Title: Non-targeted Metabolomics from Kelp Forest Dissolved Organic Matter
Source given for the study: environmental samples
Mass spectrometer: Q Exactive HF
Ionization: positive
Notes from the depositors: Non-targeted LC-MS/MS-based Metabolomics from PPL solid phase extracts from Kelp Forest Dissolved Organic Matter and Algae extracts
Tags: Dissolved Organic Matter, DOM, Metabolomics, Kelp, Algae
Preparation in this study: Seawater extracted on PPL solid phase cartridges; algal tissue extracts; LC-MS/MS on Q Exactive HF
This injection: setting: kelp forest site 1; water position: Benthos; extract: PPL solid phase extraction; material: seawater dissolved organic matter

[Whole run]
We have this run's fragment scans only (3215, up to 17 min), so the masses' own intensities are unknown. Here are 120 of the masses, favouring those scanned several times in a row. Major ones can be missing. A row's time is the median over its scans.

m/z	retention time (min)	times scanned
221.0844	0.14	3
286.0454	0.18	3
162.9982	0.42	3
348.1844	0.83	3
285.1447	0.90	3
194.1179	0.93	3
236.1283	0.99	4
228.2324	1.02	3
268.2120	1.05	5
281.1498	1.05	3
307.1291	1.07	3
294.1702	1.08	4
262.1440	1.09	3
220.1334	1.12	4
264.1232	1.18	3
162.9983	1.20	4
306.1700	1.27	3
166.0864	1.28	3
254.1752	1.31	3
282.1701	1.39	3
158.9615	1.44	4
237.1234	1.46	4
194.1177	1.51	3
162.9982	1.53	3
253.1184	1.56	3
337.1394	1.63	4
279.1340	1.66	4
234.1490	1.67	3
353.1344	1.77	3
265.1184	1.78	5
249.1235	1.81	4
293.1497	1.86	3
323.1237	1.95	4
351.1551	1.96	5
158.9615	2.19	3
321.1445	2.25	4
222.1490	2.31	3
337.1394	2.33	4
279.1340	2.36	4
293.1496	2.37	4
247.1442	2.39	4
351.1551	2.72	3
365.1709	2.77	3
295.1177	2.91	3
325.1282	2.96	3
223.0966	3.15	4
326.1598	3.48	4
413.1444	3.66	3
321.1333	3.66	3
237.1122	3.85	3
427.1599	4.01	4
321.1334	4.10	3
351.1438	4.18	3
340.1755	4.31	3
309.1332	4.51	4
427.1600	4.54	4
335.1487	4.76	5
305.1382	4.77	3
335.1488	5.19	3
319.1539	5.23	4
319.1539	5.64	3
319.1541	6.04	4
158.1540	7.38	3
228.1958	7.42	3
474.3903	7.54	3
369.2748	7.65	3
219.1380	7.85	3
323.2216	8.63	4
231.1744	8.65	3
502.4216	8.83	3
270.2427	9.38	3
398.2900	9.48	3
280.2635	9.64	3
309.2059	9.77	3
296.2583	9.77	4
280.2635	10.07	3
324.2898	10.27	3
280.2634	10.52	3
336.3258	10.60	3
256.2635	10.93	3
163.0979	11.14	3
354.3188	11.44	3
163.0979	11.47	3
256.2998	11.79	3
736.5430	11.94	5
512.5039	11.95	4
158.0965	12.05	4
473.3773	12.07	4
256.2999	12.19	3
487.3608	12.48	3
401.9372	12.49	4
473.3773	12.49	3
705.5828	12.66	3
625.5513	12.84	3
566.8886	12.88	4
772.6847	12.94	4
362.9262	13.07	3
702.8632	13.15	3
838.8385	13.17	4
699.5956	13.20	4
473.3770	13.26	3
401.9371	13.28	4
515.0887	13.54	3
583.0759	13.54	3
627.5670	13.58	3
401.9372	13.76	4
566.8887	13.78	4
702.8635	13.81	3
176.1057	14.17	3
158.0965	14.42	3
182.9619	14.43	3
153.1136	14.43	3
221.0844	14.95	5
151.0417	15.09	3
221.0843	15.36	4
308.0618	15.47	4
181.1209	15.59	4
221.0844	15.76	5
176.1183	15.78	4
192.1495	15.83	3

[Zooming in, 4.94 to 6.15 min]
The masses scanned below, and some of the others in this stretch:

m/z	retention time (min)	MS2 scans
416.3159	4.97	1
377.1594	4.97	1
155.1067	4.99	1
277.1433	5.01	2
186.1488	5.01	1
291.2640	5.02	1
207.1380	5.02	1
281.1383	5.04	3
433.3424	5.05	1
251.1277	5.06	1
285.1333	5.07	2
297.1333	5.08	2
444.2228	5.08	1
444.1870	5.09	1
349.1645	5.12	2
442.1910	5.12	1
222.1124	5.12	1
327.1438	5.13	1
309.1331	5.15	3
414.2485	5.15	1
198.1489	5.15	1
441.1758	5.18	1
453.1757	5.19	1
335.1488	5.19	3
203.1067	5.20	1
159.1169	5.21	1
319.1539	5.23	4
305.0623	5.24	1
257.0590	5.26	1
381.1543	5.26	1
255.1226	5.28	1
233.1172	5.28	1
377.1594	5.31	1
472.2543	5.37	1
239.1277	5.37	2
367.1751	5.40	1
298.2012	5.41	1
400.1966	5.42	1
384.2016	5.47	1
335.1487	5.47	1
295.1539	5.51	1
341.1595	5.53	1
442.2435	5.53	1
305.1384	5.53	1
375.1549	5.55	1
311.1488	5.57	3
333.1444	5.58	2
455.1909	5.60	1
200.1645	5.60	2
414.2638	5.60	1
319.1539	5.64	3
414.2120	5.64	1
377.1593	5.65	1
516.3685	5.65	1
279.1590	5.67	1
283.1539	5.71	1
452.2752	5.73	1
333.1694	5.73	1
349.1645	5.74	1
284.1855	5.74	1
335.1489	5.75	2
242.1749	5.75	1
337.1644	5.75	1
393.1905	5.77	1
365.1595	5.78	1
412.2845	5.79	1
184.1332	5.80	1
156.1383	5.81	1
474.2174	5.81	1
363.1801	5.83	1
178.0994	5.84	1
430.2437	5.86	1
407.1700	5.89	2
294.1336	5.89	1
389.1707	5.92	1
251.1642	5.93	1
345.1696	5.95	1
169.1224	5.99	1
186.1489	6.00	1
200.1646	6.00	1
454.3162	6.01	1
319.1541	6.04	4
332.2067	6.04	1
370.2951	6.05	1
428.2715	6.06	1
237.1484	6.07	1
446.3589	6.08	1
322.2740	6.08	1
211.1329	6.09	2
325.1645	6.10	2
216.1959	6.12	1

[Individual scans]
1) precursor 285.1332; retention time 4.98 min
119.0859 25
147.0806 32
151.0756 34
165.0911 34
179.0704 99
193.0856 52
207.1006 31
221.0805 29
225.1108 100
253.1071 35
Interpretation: Likely formula C14H20O6 ([M+H]+, ion C14H21O6+).
Assigned peaks: m/z 119.0859 C9H11+; m/z 147.0806 C10H11O+; m/z 151.0756 C9H11O2+; m/z 165.0911 C10H13O2+; m/z 179.0704 C10H11O3+; m/z 193.0856 C11H13O3+ (C3H8O3 lost); m/z 253.1071 C13H17O5+ (CH4O lost)

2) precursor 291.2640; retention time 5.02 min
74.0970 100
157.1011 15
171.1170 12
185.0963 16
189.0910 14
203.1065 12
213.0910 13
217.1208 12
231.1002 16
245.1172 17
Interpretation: By mass alone: 74.0970 C4H12N+.

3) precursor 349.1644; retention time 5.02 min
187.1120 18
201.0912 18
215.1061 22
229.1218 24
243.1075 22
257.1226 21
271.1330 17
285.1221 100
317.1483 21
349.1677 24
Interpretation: Likely formula C19H24O6 ([M+H]+, ion C19H25O6+).
Chance of each structure for C19H24O6 [M+H]+: tagitinin C, C=C1C(=O)OC2C=C(C)C(=O)C=CC(C)(O)CC(OC(=O)C(C)C)C12 14%; other 86%
Assigned peaks: m/z 187.1120 C13H15O+; m/z 201.0912 C13H13O2+; m/z 271.1330 C17H19O3+ (C2H6O3 lost); m/z 349.1677 precursor

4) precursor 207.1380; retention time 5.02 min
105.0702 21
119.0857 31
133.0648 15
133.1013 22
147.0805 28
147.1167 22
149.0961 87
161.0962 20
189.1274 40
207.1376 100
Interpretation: Likely formula C13H18O2 ([M+H]+, ion C13H19O2+).
Chance of each structure for C13H18O2 [M+H]+: 4-Oxo-b-ionone, CC(=O)C=CC1=C(C)C(=O)CCC1(C)C 7%; CC1=CCC2(O1)C(C)=CC(=O)CC2(C)C 6%; 3,5,5-trimethyl-4-[(E)-3-oxobut-1-enyl]cyclohex-3-en-1-one, CC(=O)C=CC1=C(C)CC(=O)CC1(C)C 5%; other 82%
Assigned peaks: m/z 105.0702 C8H9+; m/z 119.0857 C9H11+ (C4H8O2 lost); m/z 133.0648 C9H9O+ (C4H10O lost); m/z 133.1013 C10H13+ (C3H6O2 lost); m/z 147.0805 C10H11O+ (C3H8O lost); m/z 147.1167 C11H15+ (C2H4O2 lost); m/z 149.0961 C10H13O+ (C3H6O lost); m/z 161.0962 C11H13O+ (C2H6O lost); m/z 189.1274 C13H17O+ (H2O lost); m/z 207.1376 precursor

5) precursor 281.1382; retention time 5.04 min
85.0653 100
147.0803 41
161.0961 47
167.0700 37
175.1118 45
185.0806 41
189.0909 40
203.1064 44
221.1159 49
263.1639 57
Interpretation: Likely formula C15H20O5 ([M+H]+, ion C15H21O5+).
Assigned peaks: m/z 85.0653 C5H9O+; m/z 147.0803 C10H11O+; m/z 161.0961 C11H13O+; m/z 167.0700 C9H11O3+; m/z 175.1118 C12H15O+; m/z 185.0806 C9H13O4+ (C6H8O lost); m/z 189.0909 C12H13O2+ (C3H8O3 lost); m/z 203.1064 C13H15O2+ (C2H6O3 lost)

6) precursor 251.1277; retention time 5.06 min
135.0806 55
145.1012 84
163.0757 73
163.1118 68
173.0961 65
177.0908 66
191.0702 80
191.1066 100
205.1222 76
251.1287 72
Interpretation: Likely formula C14H18O4 ([M+H]+, ion C14H19O4+).
Assigned peaks: m/z 135.0806 C9H11O+; m/z 145.1012 C11H13+; m/z 163.0757 C10H11O2+ (C4H8O2 lost); m/z 163.1118 C11H15O+ (C3H4O3 lost); m/z 173.0961 C12H13O+ (C2H6O3 lost); m/z 177.0908 C11H13O2+ (C3H6O2 lost); m/z 191.0702 C11H11O3+ (C3H8O lost); m/z 191.1066 C12H15O2+ (C2H4O2 lost); m/z 205.1222 C13H17O2+ (CH2O2 lost); m/z 251.1287 precursor

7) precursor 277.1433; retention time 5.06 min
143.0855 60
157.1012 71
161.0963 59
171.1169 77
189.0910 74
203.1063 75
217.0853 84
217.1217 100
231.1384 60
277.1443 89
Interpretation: Ion formula C16H21O4+; adduct and structure open.
Assigned peaks: m/z 143.0855 C11H11+; m/z 157.1012 C12H13+; m/z 161.0963 C11H13O+; m/z 171.1169 C13H15+; m/z 189.0910 C12H13O2+ (C4H8O2 lost); m/z 203.1063 C13H15O2+ (C3H6O2 lost); m/z 231.1384 C15H19O2+ (CH2O2 lost); m/z 277.1443 precursor

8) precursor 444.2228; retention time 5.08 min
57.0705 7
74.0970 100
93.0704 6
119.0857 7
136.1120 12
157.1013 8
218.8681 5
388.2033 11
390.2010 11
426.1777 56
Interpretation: By mass alone: 157.1013 C12H13+, 119.0857 C9H11+, 93.0704 C7H9+, 74.0970 C4H12N+, 57.0705 C4H9+.

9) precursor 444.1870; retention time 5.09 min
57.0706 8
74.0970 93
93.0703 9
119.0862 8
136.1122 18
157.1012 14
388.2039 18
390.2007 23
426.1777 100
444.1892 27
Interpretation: Precursor loses H2O to 426.1777. Ranked ion formulas (unconfirmed): C20H30NO10+, score 0.86; C24H31ClN3OS+, score 0.11. Assuming C20H30NO10+: peaks explained: 426.1777 C20H28NO9+, 157.1012 C12H13+, 136.1122 C9H14N+, 119.0862 C9H11+, 93.0703 C7H9+, 74.0970 C4H12N+, 57.0706 C4H9+.

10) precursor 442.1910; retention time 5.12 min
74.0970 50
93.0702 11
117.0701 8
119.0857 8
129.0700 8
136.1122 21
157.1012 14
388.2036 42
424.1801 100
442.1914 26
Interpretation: By mass alone: 157.1012 C12H13+, 136.1122 C9H14N+, 129.0700 C10H9+, 119.0857 C9H11+, 117.0701 C9H9+, 93.0702 C7H9+, 74.0970 C4H12N+.

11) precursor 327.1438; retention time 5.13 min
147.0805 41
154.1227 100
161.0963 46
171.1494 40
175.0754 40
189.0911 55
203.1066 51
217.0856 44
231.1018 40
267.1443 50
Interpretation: Best ion formula, uncertain: C16H23O7+.
Assigned peaks: m/z 147.0805 C10H11O+; m/z 161.0963 C11H13O+; m/z 175.0754 C11H11O2+; m/z 189.0911 C12H13O2+; m/z 203.1066 C13H15O2+; m/z 217.0856 C13H13O3+; m/z 231.1018 C14H15O3+

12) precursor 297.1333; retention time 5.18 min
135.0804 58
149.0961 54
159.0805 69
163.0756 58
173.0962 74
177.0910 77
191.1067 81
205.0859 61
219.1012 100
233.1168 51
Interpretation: Likely formula C15H20O6 ([M+H]+, ion C15H21O6+).
Assigned peaks: m/z 135.0804 C9H11O+; m/z 149.0961 C10H13O+; m/z 159.0805 C11H11O+; m/z 163.0756 C10H11O2+; m/z 173.0962 C12H13O+; m/z 177.0910 C11H13O2+; m/z 191.1067 C12H15O2+; m/z 205.0859 C12H13O3+ (C3H8O3 lost)

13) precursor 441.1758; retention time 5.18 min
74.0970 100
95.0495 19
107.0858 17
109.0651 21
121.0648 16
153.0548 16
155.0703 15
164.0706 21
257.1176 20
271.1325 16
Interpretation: Best ion formula, uncertain: C21H29O10+.
Assigned peaks: m/z 95.0495 C6H7O+; m/z 107.0858 C8H11+; m/z 109.0651 C7H9O+; m/z 121.0648 C8H9O+; m/z 153.0548 C8H9O3+; m/z 155.0703 C8H11O3+; m/z 257.1176 C16H17O3+

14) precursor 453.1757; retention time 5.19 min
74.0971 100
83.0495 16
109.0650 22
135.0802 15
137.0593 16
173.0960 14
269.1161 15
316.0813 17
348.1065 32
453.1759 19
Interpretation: Best ion formula, uncertain: C22H29O10+.
Assigned peaks: m/z 83.0495 C5H7O+; m/z 109.0650 C7H9O+; m/z 135.0802 C9H11O+; m/z 137.0593 C8H9O2+; m/z 173.0960 C12H13O+; m/z 348.1065 C14H20O10+•; m/z 453.1759 precursor

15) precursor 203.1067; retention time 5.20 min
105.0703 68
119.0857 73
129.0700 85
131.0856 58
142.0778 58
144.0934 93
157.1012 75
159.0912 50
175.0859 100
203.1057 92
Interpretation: Precursor loses CH2O2 to 157.1012. By mass alone: 157.1012 C12H13+, 131.0856 C10H11+, 129.0700 C10H9+, 119.0857 C9H11+, 105.0703 C8H9+.

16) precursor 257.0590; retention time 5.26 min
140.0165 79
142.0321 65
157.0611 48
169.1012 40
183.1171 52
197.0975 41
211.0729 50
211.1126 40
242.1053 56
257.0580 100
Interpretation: By mass alone: 157.0611 C6H9N2O3+.

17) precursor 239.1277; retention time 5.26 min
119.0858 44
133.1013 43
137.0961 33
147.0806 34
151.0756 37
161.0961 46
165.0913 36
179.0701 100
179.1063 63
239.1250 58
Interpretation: Precursor loses C2H4O2 to 179.1063. By mass alone: 147.0806 C10H11O+, 137.0961 C9H13O+, 133.1013 C10H13+, 119.0858 C9H11+.

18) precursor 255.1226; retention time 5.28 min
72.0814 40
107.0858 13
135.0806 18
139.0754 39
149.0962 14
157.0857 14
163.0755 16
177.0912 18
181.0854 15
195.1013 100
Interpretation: Likely formula C13H18O5 ([M+H]+, ion C13H19O5+).
Assigned peaks: m/z 107.0858 C8H11+; m/z 135.0806 C9H11O+; m/z 139.0754 C8H11O2+; m/z 149.0962 C10H13O+; m/z 157.0857 C8H13O3+ (C5H6O2 lost); m/z 163.0755 C10H11O2+ (C3H8O3 lost); m/z 177.0912 C11H13O2+ (C2H6O3 lost); m/z 195.1013 C11H15O3+ (C2H4O2 lost)

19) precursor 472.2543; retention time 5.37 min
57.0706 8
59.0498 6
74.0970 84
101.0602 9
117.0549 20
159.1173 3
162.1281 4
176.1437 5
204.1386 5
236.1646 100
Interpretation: Ranked ion formulas (unconfirmed): C23H38NO9+, score 0.81. Assuming C23H38NO9+: peaks explained: 236.1646 C14H22NO2+, 204.1386 C13H18NO+, 176.1437 C12H18N+, 117.0549 C5H9O3+, 101.0602 C5H9O2+, 59.0498 C3H7O+, 57.0706 C4H9+.

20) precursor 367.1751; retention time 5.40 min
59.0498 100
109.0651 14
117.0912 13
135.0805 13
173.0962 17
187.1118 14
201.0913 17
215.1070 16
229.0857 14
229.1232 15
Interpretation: Likely formula C19H26O7 ([M+H]+, ion C19H27O7+).
Assigned peaks: m/z 59.0498 C3H7O+; m/z 109.0651 C7H9O+; m/z 117.0912 C6H13O2+; m/z 135.0805 C9H11O+; m/z 173.0962 C12H13O+; m/z 187.1118 C13H15O+; m/z 201.0913 C13H13O2+; m/z 215.1070 C14H15O2+; m/z 229.1232 C15H17O2+

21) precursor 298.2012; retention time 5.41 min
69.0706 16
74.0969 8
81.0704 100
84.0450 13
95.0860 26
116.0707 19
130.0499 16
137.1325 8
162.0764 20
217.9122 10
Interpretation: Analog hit: N-geranyl-L-glutamic acid | CC(C)=CCCC(C)=CC[NH2+]C(CCC(=O)O)C(=O)O | [M]+ | delta +14.0157 | +CH2. Ion formula C16H28NO4+. The scaffold is a hypothesis.
Assigned peaks: m/z 81.0704 C6H9+; m/z 84.0450 C4H6NO+; m/z 95.0860 C7H11+; m/z 116.0707 C5H10NO2+; m/z 130.0499 C5H8NO3+; m/z 137.1325 C10H17+; m/z 162.0764 C6H12NO4+

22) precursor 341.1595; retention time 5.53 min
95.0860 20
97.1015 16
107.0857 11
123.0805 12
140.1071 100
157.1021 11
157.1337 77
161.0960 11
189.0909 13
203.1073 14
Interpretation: Best ion formula, uncertain: C17H25O7+. Some main peaks are unassigned, so the spectrum may be mixed.

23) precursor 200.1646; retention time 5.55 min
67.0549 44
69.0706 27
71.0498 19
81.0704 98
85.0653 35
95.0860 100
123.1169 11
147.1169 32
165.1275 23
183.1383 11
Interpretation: Ion formula C11H22NO2+; adduct and structure open.
Assigned peaks: m/z 67.0549 C5H7+; m/z 69.0706 C5H9+; m/z 71.0498 C4H7O+; m/z 81.0704 C6H9+; m/z 85.0653 C5H9O+; m/z 95.0860 C7H11+; m/z 123.1169 C9H15+ (C2H7NO2 lost); m/z 147.1169 C11H15+ (2 H2O + NH3 lost); m/z 165.1275 C11H17O+ (H2O + NH3 lost); m/z 183.1383 C11H19O2+ (NH3 lost)

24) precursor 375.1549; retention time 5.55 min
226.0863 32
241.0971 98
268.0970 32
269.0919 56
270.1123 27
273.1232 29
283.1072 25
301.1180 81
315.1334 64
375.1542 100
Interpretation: Likely formula C19H22N2O6 ([M+H]+, ion C19H23N2O6+).
Assigned peaks: m/z 226.0863 C14H12NO2+; m/z 241.0971 C14H13N2O2+; m/z 268.0970 C16H14NO3+; m/z 269.0919 C15H13N2O3+; m/z 270.1123 C16H16NO3+; m/z 273.1232 C15H17N2O3+; m/z 375.1542 precursor

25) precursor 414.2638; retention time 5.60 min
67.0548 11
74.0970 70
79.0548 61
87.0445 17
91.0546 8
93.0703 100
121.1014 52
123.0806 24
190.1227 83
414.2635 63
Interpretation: Best ion formula, uncertain: C25H36NO4+.
Assigned peaks: m/z 67.0548 C5H7+; m/z 74.0970 C4H12N+; m/z 79.0548 C6H7+; m/z 87.0445 C4H7O2+; m/z 91.0546 C7H7+; m/z 93.0703 C7H9+; m/z 121.1014 C9H13+; m/z 123.0806 C8H11O+; m/z 190.1227 C12H16NO+; m/z 414.2635 precursor

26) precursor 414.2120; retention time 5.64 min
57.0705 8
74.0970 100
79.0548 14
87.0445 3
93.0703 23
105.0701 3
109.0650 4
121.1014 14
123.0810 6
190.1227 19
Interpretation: Ion formula C20H32NO8+; adduct and structure open.
Assigned peaks: m/z 57.0705 C4H9+; m/z 79.0548 C6H7+; m/z 93.0703 C7H9+; m/z 121.1014 C9H13+; m/z 123.0810 C8H11O+; m/z 190.1227 C12H16NO+

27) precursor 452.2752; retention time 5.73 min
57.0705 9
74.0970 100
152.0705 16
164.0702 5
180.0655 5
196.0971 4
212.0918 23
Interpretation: By mass alone: 74.0970 C4H12N+, 57.0705 C4H9+. Ranked ion formulas (unconfirmed): C23H38N3O6+, score 0.48.

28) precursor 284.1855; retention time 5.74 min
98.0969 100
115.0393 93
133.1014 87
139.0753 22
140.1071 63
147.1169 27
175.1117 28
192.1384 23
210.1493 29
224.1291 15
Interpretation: Ion formula C15H26NO4+; adduct and structure open.
Assigned peaks: m/z 98.0969 C6H12N+; m/z 115.0393 C5H7O3+; m/z 133.1014 C10H13+; m/z 139.0753 C8H11O2+; m/z 140.1071 C8H14NO+; m/z 147.1169 C11H15+; m/z 175.1117 C12H15O+; m/z 192.1384 C12H18NO+ (C3H8O3 lost); m/z 210.1493 C12H20NO2+ (C3H6O2 lost); m/z 224.1291 C12H18NO3+ (C3H8O lost)

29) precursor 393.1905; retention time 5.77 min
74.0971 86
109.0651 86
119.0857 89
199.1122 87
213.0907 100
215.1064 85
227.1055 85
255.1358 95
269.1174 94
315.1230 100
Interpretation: Best ion formula, uncertain: C21H29O7+.
Assigned peaks: m/z 109.0651 C7H9O+; m/z 119.0857 C9H11+; m/z 199.1122 C14H15O+; m/z 213.0907 C14H13O2+; m/z 215.1064 C14H15O2+; m/z 315.1230 C18H19O5+

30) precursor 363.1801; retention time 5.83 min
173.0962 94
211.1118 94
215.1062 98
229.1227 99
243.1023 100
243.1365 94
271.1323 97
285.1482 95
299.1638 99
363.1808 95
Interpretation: Likely formula C20H26O6 ([M+H]+, ion C20H27O6+).
Assigned peaks: m/z 173.0962 C12H13O+; m/z 211.1118 C15H15O+; m/z 229.1227 C15H17O2+; m/z 243.1023 C15H15O3+; m/z 363.1808 precursor

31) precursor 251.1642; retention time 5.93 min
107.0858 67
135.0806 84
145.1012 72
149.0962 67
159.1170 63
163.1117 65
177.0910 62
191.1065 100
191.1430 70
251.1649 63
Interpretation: Likely formula C15H22O3 ([M+H]+, ion C15H23O3+).
Assigned peaks: m/z 107.0858 C8H11+; m/z 135.0806 C9H11O+; m/z 145.1012 C11H13+; m/z 149.0962 C10H13O+; m/z 159.1170 C12H15+ (C3H8O3 lost); m/z 163.1117 C11H15O+ (C4H8O2 lost); m/z 177.0910 C11H13O2+ (C4H10O lost); m/z 191.1065 C12H15O2+ (C3H8O lost); m/z 191.1430 C13H19O+ (C2H4O2 lost); m/z 251.1649 precursor

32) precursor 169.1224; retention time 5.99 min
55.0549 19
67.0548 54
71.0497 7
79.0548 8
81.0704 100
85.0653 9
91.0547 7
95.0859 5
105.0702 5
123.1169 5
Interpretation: Ion formula C10H17O2+; adduct and structure open.
Assigned peaks: m/z 55.0549 C4H7+; m/z 67.0548 C5H7+; m/z 71.0497 C4H7O+ (C6H10O lost); m/z 79.0548 C6H7+ (C4H10O2 lost); m/z 81.0704 C6H9+ (C4H8O2 lost); m/z 85.0653 C5H9O+ (C5H8O lost); m/z 91.0547 C7H7+; m/z 95.0859 C7H11+ (C3H6O2 lost); m/z 105.0702 C8H9+; m/z 123.1169 C9H15+ (CH2O2 lost)

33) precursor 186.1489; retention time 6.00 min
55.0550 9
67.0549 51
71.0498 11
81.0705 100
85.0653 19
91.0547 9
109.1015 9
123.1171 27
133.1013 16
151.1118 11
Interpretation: Ion formula C10H20NO2+; adduct and structure open.
Assigned peaks: m/z 55.0550 C4H7+; m/z 67.0549 C5H7+; m/z 71.0498 C4H7O+; m/z 81.0705 C6H9+; m/z 85.0653 C5H9O+; m/z 91.0547 C7H7+; m/z 109.1015 C8H13+ (C2H7NO2 lost); m/z 123.1171 C9H15+ (CH5NO2 lost); m/z 133.1013 C10H13+ (2 H2O + NH3 lost); m/z 151.1118 C10H15O+ (H2O + NH3 lost)

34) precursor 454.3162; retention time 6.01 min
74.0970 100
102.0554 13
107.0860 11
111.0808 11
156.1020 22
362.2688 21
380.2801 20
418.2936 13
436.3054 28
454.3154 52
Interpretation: Ion formula C25H44NO6+; adduct and structure open.
Assigned peaks: m/z 74.0970 C4H12N+; m/z 102.0554 C4H8NO2+; m/z 107.0860 C8H11+; m/z 111.0808 C7H11O+; m/z 156.1020 C8H14NO2+; m/z 380.2801 C22H38NO4+ (C3H6O2 lost); m/z 454.3154 precursor

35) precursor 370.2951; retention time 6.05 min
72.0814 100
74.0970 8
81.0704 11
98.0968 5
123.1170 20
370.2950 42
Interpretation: [M+H]+, C21H39NO4, C1(OC(=O)CCCCCCCCC(=O)OC)CC(C)(C)N(C)C(C)(C)C1, Methyl 1,2,2,6,6-pentamethyl-4-piperidinyl sebacate [level 2].
Assigned peaks: m/z 72.0814 C4H10N+; m/z 81.0704 C6H9+; m/z 98.0968 C6H12N+; m/z 123.1170 C9H15+; m/z 370.2950 precursor

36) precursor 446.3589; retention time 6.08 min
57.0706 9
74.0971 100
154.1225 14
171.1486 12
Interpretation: By mass alone: 74.0971 C4H12N+. Ranked ion formulas (unconfirmed): C23H48N3O5+, score 0.12.

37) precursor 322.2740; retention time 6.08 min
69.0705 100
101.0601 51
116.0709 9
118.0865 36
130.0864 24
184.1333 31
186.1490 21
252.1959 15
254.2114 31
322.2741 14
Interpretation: Likely formula C20H35NO2 ([M+H]+, ion C20H36NO2+).
Assigned peaks: m/z 69.0705 C5H9+; m/z 101.0601 C5H9O2+; m/z 116.0709 C5H10NO2+; m/z 118.0865 C5H12NO2+; m/z 130.0864 C6H12NO2+; m/z 184.1333 C10H18NO2+; m/z 186.1490 C10H20NO2+; m/z 252.1959 C15H26NO2+ (C5H10 lost); m/z 254.2114 C15H28NO2+ (C5H8 lost); m/z 322.2741 precursor

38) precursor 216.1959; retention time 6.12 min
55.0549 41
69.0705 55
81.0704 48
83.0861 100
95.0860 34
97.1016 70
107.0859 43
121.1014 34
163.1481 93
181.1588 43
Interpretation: Ion formula C12H26NO2+; adduct and structure open.
Assigned peaks: m/z 55.0549 C4H7+; m/z 69.0705 C5H9+; m/z 81.0704 C6H9+; m/z 83.0861 C6H11+; m/z 95.0860 C7H11+; m/z 97.1016 C7H13+; m/z 107.0859 C8H11+; m/z 121.1014 C9H13+; m/z 163.1481 C12H19+ (2 H2O + NH3 lost); m/z 181.1588 C12H21O+ (H2O + NH3 lost)

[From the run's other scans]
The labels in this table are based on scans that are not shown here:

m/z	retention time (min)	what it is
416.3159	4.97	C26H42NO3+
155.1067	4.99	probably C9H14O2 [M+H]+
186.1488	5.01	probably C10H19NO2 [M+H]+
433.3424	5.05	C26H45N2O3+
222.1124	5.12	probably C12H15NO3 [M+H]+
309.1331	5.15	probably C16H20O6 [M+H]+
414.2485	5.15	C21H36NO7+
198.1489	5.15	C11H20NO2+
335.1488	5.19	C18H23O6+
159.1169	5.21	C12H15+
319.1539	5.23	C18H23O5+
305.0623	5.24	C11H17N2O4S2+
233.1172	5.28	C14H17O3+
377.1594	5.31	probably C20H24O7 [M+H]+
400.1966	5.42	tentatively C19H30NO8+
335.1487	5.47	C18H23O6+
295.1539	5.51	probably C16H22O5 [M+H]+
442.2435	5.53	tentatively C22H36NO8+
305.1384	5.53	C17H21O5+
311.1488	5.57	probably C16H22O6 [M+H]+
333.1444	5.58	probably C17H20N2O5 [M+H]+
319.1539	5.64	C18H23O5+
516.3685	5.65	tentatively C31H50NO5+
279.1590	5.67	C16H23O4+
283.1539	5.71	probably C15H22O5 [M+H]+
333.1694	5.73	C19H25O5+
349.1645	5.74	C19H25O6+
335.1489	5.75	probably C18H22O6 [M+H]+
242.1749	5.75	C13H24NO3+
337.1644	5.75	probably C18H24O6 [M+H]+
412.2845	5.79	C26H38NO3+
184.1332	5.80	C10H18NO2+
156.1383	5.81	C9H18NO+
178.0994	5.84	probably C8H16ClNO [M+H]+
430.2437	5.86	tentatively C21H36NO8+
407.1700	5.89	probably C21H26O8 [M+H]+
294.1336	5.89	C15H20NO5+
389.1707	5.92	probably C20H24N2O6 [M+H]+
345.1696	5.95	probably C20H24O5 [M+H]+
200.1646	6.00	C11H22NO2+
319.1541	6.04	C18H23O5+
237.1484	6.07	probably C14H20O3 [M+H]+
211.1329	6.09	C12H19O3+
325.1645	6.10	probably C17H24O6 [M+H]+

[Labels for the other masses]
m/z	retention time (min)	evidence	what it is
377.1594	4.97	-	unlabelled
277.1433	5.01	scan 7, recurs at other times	C16H21O4+ (perhaps background, or a peak's tail)
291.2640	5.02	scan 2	unlabelled
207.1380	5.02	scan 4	probably C13H18O2 [M+H]+
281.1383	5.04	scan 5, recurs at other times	probably C15H20O5 [M+H]+ (perhaps background, or a peak's tail)
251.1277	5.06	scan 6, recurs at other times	probably C14H18O4 [M+H]+ (perhaps background, or a peak's tail)
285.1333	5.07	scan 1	probably C14H20O6 [M+H]+
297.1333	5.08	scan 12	probably C15H20O6 [M+H]+
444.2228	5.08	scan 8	unlabelled
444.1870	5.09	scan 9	unlabelled
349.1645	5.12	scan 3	probably C19H24O6 [M+H]+
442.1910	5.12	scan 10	unlabelled
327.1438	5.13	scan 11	tentatively C16H23O7+
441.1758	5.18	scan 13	tentatively C21H29O10+
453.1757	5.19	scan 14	tentatively C22H29O10+
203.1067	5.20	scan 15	unlabelled
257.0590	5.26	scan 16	unlabelled
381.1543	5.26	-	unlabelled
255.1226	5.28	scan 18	probably C13H18O5 [M+H]+
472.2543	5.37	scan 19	unlabelled
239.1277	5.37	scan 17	unlabelled
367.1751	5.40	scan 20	probably C19H26O7 [M+H]+
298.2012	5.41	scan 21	C16H28NO4+
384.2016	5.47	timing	probably [M+NH4]+ of the molecule that gives 367.1751 (C19H26O7)
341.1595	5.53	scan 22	tentatively C17H25O7+ (the spectrum may be mixed)
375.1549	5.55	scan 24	probably C19H22N2O6 [M+H]+
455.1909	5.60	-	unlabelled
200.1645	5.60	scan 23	C11H22NO2+
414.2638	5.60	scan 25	tentatively C25H36NO4+
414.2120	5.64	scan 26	C20H32NO8+
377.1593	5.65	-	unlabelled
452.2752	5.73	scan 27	unlabelled
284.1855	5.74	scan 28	C15H26NO4+
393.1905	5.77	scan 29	tentatively C21H29O7+
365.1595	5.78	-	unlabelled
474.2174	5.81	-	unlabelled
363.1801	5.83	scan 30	probably C20H26O6 [M+H]+
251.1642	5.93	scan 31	probably C15H22O3 [M+H]+
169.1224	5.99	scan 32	C10H17O2+
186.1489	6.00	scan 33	C10H20NO2+
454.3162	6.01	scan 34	C25H44NO6+
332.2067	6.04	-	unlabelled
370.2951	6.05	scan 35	putatively Methyl 1,2,2,6,6-pentamethyl-4-piperidinyl sebacate, C21H39NO4 [M+H]+, usually a lab contaminant
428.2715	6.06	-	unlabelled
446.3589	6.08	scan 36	unlabelled
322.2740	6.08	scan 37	probably C20H35NO2 [M+H]+
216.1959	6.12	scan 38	C12H26NO2+

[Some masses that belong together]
- At 5.40 min, 2 masses probably come from one molecule, C19H26O7: 367.1751 [M+H]+ and 384.2016 [M+NH4]+.